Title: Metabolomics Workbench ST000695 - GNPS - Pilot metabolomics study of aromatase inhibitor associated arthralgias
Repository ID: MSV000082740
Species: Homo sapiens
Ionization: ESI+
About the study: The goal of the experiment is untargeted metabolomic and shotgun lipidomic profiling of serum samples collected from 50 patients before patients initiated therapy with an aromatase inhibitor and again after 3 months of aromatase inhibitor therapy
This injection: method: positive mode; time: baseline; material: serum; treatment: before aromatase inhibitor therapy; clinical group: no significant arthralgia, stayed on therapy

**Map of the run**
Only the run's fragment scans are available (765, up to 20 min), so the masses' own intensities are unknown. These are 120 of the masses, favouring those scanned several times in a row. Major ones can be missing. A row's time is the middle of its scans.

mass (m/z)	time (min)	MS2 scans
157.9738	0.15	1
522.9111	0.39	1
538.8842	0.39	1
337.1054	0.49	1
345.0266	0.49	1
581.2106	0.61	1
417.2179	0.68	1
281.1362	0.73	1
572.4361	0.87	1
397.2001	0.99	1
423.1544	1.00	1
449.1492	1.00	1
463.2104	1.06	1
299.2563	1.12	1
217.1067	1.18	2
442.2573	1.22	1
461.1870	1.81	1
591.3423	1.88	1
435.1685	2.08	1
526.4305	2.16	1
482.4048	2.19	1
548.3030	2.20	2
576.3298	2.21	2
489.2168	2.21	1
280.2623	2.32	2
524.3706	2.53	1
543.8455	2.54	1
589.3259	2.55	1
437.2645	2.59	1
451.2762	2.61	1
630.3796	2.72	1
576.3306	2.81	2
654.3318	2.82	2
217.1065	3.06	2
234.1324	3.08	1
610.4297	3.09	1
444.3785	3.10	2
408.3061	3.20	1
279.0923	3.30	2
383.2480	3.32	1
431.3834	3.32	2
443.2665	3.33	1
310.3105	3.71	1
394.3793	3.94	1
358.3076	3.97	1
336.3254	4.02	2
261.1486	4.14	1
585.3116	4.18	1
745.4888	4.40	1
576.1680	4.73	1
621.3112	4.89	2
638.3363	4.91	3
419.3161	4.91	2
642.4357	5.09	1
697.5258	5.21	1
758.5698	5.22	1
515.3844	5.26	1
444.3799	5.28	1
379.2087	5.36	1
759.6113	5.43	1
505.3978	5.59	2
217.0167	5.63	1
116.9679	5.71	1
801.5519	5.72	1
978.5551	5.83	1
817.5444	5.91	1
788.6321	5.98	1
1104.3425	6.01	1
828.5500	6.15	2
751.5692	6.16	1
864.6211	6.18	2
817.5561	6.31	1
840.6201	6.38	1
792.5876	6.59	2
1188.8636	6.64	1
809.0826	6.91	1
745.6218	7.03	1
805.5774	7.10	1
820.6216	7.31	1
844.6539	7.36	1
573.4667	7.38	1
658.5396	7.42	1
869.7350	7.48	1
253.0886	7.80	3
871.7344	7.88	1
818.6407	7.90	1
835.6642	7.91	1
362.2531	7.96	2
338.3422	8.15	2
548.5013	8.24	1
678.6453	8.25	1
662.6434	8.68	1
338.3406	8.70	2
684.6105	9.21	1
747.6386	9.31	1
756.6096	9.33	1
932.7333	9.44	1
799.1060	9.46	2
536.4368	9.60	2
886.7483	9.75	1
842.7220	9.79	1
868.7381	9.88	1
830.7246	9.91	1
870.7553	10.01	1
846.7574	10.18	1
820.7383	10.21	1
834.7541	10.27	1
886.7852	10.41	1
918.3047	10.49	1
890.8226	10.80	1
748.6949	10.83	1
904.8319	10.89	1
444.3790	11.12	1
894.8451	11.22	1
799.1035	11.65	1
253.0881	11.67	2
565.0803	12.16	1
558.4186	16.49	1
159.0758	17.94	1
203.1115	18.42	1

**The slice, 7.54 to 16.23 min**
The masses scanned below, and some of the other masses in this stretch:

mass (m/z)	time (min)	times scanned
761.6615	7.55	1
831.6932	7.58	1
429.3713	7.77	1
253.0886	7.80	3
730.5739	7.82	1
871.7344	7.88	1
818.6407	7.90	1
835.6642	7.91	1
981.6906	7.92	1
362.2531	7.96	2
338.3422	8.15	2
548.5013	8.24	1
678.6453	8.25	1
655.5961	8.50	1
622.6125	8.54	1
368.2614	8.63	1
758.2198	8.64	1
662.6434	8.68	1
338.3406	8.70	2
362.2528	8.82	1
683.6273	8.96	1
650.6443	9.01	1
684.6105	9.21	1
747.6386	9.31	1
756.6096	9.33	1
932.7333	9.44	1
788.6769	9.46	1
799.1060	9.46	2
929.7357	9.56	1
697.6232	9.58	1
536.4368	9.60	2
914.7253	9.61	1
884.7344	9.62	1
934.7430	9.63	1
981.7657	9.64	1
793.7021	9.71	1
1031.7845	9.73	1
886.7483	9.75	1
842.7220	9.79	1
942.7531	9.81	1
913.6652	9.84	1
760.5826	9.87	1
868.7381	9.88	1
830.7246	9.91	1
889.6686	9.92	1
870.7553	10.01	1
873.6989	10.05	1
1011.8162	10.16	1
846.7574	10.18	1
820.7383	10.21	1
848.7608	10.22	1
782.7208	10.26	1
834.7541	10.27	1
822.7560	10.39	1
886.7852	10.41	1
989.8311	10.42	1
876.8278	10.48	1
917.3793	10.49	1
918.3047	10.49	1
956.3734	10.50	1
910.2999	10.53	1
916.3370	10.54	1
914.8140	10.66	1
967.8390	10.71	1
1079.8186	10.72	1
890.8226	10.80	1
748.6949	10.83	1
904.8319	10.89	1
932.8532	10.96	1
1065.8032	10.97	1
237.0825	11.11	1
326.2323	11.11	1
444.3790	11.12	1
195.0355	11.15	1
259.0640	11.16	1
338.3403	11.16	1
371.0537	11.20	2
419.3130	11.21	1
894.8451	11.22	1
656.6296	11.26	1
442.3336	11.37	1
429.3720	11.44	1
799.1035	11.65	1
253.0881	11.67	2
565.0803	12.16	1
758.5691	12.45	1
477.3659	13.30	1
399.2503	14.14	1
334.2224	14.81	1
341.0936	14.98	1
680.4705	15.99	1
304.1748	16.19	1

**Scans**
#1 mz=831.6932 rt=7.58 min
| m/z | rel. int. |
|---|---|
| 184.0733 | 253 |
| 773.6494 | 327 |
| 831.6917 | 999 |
Ion formula probably C47H96N2O7P+. (p = 0.64).
Peak formulas, by exact mass: 831.6917 C47H96N2O7P+ (precursor); 773.6494 C44H90N2O6P+ (loss of C3H6O); 184.0733 C5H15NO4P+

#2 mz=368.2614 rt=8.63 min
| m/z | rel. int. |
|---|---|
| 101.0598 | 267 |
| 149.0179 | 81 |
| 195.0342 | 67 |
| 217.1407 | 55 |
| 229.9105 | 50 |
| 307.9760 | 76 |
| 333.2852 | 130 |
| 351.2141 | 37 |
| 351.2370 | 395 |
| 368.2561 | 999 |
Mass differences fit NH3 to 351.2370.

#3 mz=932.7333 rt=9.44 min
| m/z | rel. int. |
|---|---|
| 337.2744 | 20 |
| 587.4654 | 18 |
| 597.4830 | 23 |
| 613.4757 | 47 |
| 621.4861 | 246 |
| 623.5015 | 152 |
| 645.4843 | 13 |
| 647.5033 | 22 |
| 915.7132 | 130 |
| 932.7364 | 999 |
Ion formula probably C59H98NO7+. (p = 0.59).
Peak formulas, by exact mass: 932.7364 C59H98NO7+ (precursor); 915.7132 C59H95O7+ (loss of NH3); 647.5033 C43H67O4+; 645.4843 C43H65O4+; 623.5015 C41H67O4+; 621.4861 C41H65O4+; 587.4654 C37H63O5+; 337.2744 C21H37O3+

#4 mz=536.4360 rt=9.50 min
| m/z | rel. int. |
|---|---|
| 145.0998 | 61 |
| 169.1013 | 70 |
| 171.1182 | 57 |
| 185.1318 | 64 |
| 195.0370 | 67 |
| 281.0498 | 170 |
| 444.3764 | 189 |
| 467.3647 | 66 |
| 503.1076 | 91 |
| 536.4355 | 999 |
Low-mass fragments fit 171.1182 C13H15+, 169.1013 C13H13+.

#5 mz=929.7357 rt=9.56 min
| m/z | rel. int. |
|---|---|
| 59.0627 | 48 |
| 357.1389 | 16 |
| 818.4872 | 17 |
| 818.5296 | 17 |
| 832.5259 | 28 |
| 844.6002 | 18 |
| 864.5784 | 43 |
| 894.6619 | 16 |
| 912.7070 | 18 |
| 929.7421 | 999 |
Ion formula probably C59H97N2O6+. This ion alone may not settle the call.

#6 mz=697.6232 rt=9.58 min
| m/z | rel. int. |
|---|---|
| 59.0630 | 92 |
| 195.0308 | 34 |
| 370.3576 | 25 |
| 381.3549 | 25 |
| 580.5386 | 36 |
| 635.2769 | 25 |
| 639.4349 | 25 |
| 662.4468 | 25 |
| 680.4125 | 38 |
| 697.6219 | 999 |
Ion formula probably C45H81N2O3+. This ion alone may not settle the call.

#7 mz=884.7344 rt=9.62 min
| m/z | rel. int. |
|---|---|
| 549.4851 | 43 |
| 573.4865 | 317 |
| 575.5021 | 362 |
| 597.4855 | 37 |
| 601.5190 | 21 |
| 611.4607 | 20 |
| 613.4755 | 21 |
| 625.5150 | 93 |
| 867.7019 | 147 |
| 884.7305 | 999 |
Ion formula probably C55H98NO7+.
Peak formulas, by exact mass: 884.7305 C55H98NO7+ (precursor); 867.7019 C55H95O7+ (loss of NH3); 625.5150 C41H69O4+; 601.5190 C39H69O4+; 597.4855 C39H65O4+; 575.5021 C37H67O4+; 573.4865 C37H65O4+; 549.4851 C35H65O4+

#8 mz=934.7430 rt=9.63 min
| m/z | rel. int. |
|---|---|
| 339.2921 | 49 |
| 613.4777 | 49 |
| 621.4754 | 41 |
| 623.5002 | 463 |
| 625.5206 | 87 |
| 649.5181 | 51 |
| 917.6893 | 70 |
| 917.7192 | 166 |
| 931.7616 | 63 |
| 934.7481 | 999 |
Likely formula C59H96O7 ([M+NH4]+, ion C59H100NO7+). (p = 0.86).
Peak formulas, by exact mass: 934.7481 C59H100NO7+ (precursor); 917.7192 C59H97O7+ (loss of NH3); 649.5181 C43H69O4+; 625.5206 C41H69O4+; 623.5002 C41H67O4+; 621.4754 C37H65O7+

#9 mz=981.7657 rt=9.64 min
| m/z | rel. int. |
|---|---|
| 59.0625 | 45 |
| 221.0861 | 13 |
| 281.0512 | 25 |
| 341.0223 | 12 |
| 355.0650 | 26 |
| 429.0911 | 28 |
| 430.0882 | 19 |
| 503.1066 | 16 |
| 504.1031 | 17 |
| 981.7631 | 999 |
Likely siloxane background ion. (p = 0.95)

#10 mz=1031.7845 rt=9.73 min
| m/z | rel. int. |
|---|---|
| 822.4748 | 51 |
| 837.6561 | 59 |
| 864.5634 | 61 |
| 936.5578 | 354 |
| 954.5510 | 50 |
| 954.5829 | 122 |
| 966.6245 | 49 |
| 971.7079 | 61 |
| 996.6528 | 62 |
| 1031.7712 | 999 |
Ion formula C67H103N2O6+; adduct and structure open. This ion alone may not settle the call.

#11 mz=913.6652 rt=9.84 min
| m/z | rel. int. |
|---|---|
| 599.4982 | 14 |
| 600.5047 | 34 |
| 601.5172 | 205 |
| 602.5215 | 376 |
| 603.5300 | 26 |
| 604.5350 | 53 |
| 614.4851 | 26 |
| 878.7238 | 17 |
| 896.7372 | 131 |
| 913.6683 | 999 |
Ion formula probably C57H94KO6+.
Peak formulas, by exact mass: 913.6683 C57H94KO6+ (precursor); 603.5300 C41H72K+; 601.5172 C39H69O4+

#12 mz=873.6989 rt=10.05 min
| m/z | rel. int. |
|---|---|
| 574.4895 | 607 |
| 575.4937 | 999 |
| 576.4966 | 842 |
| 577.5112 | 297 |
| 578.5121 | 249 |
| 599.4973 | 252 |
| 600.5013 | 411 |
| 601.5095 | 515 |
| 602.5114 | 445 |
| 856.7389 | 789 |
Ion formula probably C55H94NaO6+. This ion alone may not settle the call.

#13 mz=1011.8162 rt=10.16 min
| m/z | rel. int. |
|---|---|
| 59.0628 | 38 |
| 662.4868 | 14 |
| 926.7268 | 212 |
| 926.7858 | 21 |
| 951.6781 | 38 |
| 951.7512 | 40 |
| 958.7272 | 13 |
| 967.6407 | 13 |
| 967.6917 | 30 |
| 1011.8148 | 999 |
Ion formula probably C65H107N2O6+. This ion alone may not settle the call. (p = 0.81).
Peak formulas, by exact mass: 1011.8148 C65H107N2O6+ (precursor); 926.7268 C60H96NO6+ (loss of C5H11N)

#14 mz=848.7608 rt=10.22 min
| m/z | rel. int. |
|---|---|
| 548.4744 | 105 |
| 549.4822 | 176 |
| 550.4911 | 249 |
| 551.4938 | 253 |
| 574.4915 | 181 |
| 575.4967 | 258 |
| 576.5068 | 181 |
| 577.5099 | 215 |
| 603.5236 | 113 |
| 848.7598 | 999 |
Ion formula C53H100NO6+; adduct and structure open. The selected precursor is its M+2 isotope peak. (p = 0.97)

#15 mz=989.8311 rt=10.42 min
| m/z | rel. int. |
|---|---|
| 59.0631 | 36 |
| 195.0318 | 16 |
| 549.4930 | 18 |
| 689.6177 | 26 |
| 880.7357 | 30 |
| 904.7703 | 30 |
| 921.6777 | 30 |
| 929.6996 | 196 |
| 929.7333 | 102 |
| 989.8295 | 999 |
Ion formula probably C63H109N2O6+. This ion alone may not settle the call.

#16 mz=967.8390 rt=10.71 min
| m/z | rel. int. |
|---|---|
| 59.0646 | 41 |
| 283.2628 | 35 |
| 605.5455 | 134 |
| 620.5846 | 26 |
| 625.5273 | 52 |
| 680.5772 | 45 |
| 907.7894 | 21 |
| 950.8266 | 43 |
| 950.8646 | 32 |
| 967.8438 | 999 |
Ion formula probably C61H111N2O6+. This ion alone may not settle the call. (p = 0.79).
Peak formulas, by exact mass: 967.8438 C61H111N2O6+ (precursor); 907.7894 C58H103N2O5+ (loss of C3H8O); 680.5772 C41H78NO6+; 283.2628 C18H35O2+

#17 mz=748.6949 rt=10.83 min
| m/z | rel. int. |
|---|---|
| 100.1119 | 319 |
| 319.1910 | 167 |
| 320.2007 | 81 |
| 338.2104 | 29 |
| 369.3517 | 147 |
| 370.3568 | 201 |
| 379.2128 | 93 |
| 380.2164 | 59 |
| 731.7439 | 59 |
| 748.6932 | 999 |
Ion formula probably C51H90NO2+. (p = 0.43).
Peak formulas, by exact mass: 748.6932 C51H90NO2+ (precursor); 369.3517 C27H45+

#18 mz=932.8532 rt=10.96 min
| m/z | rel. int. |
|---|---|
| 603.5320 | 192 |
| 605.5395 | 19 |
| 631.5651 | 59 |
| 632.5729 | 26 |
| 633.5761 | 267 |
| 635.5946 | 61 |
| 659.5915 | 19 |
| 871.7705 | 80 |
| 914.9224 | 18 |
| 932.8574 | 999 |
Ion formula C59H114NO6+; adduct and structure open.

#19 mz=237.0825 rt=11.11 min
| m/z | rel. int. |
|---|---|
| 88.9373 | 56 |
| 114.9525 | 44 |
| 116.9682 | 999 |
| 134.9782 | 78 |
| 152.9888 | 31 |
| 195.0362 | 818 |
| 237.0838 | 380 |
Likely inorganic or metal-containing ion. (p = 0.93)

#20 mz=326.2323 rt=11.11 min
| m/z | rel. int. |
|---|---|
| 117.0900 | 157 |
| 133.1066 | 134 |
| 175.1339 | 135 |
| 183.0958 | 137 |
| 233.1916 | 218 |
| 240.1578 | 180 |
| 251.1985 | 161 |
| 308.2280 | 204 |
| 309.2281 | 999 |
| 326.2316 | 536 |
Ion formula probably C18H32NO4+. Possibly formed in the source. (p = 0.83).
Peak formulas, by exact mass: 326.2316 C18H32NO4+ (precursor); 240.1578 C13H22NO3+ (loss of C5H10O); 233.1916 C16H25O+ (loss of C2H7NO3); 175.1339 C9H19O3+; 117.0900 C6H13O2+

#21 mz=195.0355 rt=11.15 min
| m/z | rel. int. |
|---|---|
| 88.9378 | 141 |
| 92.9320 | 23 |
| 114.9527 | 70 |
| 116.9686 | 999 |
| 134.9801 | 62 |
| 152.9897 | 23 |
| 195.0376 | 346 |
Likely inorganic or metal-containing ion. (p = 0.80)

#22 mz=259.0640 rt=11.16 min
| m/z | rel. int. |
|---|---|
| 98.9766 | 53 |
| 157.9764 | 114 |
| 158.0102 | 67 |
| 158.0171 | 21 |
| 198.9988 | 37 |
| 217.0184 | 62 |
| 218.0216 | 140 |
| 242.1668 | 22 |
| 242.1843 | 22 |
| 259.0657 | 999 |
Reads as iron adduct ion (FeC13H17NO+). (p = 0.67)

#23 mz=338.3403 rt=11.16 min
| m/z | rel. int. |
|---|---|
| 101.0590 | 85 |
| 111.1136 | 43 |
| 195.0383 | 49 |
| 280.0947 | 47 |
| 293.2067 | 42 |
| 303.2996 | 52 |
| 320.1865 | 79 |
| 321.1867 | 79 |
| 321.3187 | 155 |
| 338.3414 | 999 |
Ion formula probably C22H44NO+.

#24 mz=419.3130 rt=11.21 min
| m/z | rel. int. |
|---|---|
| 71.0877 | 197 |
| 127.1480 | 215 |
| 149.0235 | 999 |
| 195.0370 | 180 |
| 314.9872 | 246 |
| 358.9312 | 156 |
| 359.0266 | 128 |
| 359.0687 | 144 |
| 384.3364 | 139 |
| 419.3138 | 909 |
Ion formula probably C26H43O4+. (p = 0.70).
Possible structures for C26H42O4 [M+H]+ (probability): Diisononyl phthalate, CC(C)CCCCCCOC(=O)c1ccccc1C(=O)OCCCCCCC(C)C (0.16); CCCCC(C)CCCOC(=O)c1ccccc1C(=O)OCCCCCCC(C)C (0.04); bis(4,5-dimethylheptyl) benzene-1,2-dicarboxylate, CCC(C)C(C)CCCOC(=O)c1ccccc1C(=O)OCCCC(C)C(C)CC (0.03); something else (0.77)
Peak formulas, by exact mass: 419.3138 C26H43O4+ (precursor); 149.0235 C8H5O3+; 127.1480 C9H19+

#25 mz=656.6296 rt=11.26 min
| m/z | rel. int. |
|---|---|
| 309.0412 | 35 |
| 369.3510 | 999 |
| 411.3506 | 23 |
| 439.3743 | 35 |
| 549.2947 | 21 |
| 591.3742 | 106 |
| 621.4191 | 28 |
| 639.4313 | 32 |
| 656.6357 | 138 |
Likely formula C44H78O2 ([M+NH4]+, ion C44H82NO2+). (p = 0.90).
Peak formulas, by exact mass: 656.6357 C44H82NO2+ (precursor); 369.3510 C27H45+

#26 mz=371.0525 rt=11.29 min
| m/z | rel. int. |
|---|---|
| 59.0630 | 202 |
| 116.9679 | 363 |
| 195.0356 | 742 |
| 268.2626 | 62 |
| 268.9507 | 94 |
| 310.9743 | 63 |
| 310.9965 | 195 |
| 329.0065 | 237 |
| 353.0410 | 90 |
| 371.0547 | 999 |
Likely metal adduct ion. A better scan would help confirm this. (p = 0.74)

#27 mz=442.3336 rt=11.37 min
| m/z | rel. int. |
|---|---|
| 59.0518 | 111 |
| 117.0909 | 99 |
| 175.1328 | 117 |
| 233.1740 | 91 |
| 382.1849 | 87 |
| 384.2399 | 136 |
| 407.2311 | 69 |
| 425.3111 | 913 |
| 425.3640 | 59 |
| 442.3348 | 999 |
[M+NH4]+ of C21H44O8; best candidate, uncertain: PPG (7), CC(O)COC(C)COC(C)COC(C)COC(C)COC(C)COC(C)CO. A better scan would help confirm this. (p = 0.55).
Possible structures for C21H44O8 [M+NH4]+ (probability): PPG (7), CC(O)COC(C)COC(C)COC(C)COC(C)COC(C)COC(C)CO (0.55); something else (0.45)
Peak formulas, by exact mass: 442.3348 C21H48NO8+ (precursor); 425.3111 C21H45O8+ (loss of NH3); 233.1740 C12H25O4+; 175.1328 C9H19O3+; 117.0909 C6H13O2+

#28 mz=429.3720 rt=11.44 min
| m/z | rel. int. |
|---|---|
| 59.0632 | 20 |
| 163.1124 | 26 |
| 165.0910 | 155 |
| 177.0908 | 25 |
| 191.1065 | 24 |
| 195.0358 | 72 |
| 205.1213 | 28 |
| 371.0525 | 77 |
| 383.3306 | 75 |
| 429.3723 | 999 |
Likely formula C29H48O2 ([M+H]+, ion C29H49O2+). (p = 0.81). Likely class: Prenol lipids.
Possible structures for C29H48O2 [M+H]+ (probability): Cc1c(C)c2c(c(C)c1O)CCC(C)(C=CCC(C)CCCC(C)CCCC(C)C)O2 (0.25); C=C(C)C(CCC(C)CCCC(C)C)CCC1(C)CCc2c(C)c(O)c(C)c(C)c2O1 (0.03); something else (0.72)
Peak formulas, by exact mass: 429.3723 C29H49O2+ (precursor); 383.3306 C27H43O+ (loss of C2H6O); 205.1213 C13H17O2+; 191.1065 C12H15O2+; 177.0908 C11H13O2+; 165.0910 C10H13O2+; 163.1124 C11H15O+

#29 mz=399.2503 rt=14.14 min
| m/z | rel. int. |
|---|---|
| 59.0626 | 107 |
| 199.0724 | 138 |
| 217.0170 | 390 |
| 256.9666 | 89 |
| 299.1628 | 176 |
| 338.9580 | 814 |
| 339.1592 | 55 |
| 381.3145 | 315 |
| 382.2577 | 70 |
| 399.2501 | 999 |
Ion formula probably C18H40O7P+.

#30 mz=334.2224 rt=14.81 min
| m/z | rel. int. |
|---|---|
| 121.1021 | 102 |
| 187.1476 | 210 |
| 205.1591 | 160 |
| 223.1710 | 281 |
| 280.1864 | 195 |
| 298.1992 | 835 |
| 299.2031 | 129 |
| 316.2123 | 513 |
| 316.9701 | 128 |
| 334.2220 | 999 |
Best formula C16H31NO6 as [M+H]+; not identified further.
Peak formulas, by exact mass: 334.2220 C16H32NO6+ (precursor); 316.2123 C16H30NO5+ (loss of H2O); 298.1992 C16H28NO4+ (loss of 2 H2O); 223.1710 C14H23O2+; 205.1591 C14H21O+; 187.1476 C14H19+; 121.1021 C9H13+

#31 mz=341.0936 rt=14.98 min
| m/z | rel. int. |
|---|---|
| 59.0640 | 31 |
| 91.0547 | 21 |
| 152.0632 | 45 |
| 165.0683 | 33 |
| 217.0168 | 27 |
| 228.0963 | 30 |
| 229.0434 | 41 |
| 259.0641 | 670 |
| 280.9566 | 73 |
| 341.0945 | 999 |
Tentative formulas, best first: C18H14FN2O4+ 0.20.

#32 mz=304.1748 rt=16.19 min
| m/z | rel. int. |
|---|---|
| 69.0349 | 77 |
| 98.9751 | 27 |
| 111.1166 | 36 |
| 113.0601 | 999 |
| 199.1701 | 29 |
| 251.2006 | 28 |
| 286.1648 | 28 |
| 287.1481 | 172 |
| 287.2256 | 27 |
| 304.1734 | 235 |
Ion formula C14H26NO6+; adduct and structure open. (p = 1.00). Likely class: Carboxylic acids and derivatives.
Peak formulas, by exact mass: 304.1734 C14H26NO6+ (precursor); 287.1481 C14H23O6+ (loss of NH3); 113.0601 C6H9O2+

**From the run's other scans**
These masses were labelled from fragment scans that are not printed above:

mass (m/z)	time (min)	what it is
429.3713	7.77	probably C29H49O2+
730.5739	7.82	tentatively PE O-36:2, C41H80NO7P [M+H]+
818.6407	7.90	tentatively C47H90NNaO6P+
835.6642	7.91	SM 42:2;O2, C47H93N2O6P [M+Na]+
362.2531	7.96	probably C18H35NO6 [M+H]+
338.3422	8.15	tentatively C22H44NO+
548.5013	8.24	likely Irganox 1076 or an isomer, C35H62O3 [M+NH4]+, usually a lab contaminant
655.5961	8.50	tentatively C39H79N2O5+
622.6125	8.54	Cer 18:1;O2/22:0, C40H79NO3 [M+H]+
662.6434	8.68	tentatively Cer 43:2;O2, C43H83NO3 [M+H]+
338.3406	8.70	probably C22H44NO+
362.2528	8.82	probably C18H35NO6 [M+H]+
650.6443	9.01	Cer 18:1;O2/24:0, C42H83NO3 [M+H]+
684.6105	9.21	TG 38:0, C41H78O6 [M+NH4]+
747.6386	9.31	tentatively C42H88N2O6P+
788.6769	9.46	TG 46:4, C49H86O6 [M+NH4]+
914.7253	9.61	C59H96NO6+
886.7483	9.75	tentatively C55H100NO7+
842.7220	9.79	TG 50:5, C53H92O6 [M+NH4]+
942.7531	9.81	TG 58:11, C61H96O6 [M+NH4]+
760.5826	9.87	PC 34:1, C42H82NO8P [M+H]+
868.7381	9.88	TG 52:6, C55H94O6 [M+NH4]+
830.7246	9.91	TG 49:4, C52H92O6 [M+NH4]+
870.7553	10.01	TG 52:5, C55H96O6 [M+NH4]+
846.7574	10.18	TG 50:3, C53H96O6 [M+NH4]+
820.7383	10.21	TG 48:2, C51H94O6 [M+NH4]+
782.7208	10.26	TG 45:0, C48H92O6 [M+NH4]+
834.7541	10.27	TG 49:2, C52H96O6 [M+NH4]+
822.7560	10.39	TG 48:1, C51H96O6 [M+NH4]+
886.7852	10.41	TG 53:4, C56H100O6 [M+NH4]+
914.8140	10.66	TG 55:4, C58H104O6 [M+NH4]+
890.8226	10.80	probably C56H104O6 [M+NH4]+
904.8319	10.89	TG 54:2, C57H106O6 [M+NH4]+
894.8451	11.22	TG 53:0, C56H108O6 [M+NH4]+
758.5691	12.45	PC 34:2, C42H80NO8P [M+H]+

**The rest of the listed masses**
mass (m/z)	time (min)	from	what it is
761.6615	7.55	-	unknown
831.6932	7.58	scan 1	tentatively C47H96N2O7P+
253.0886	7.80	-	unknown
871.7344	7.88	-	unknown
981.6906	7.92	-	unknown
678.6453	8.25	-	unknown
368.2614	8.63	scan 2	unknown
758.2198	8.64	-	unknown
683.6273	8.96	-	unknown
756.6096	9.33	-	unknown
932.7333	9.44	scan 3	tentatively C59H98NO7+
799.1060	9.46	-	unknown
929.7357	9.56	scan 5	tentatively C59H97N2O6+
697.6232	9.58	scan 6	tentatively C45H81N2O3+
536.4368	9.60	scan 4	unknown
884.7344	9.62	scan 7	tentatively C55H98NO7+
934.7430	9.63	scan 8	probably C59H96O7 [M+NH4]+
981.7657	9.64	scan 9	probably a siloxane background ion
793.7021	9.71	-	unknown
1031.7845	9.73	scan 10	probably C67H103N2O6+
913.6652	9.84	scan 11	tentatively C57H94KO6+
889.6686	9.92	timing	probably [M+K]+ of the molecule that gives 868.7381 (TG 52:6)
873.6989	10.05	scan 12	tentatively C55H94NaO6+
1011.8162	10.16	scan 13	tentatively C65H107N2O6+
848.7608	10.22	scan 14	perhaps an isotope peak of C53H100NO6+
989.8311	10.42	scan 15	tentatively C63H109N2O6+
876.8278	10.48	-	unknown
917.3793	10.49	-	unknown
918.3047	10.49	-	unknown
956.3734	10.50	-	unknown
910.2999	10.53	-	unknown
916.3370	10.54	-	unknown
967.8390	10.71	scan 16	tentatively C61H111N2O6+
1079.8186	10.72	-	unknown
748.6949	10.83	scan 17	tentatively C51H90NO2+
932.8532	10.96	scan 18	probably C59H114NO6+
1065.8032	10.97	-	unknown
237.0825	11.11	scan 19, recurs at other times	probably an inorganic or metal-containing ion (perhaps background, or a peak's tail)
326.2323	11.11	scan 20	tentatively C18H32NO4+
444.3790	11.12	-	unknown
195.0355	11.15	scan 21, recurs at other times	probably an inorganic or metal-containing ion (perhaps background, or a peak's tail)
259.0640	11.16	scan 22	probably an iron adduct ion
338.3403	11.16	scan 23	tentatively C22H44NO+
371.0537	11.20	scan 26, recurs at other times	probably a metal adduct ion (perhaps background, or a peak's tail)
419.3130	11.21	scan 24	tentatively C26H43O4+
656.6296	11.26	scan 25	probably C44H78O2 [M+NH4]+
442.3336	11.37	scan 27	tentatively PPG (7), C21H44O8 [M+NH4]+, usually a lab contaminant
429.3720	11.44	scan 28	probably C29H48O2 [M+H]+
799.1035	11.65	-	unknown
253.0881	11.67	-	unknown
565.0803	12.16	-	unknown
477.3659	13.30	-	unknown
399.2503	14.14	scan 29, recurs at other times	tentatively C18H40O7P+ (perhaps background, or a peak's tail)
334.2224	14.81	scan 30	probably C16H31NO6 [M+H]+
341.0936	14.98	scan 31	unknown
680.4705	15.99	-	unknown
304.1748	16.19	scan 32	C14H26NO6+

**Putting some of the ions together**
- At 9.88 min, 2 masses probably come from one molecule, TG 52:6 (C55H94O6): 868.7381 [M+NH4]+ and 889.6686 [M+K]+.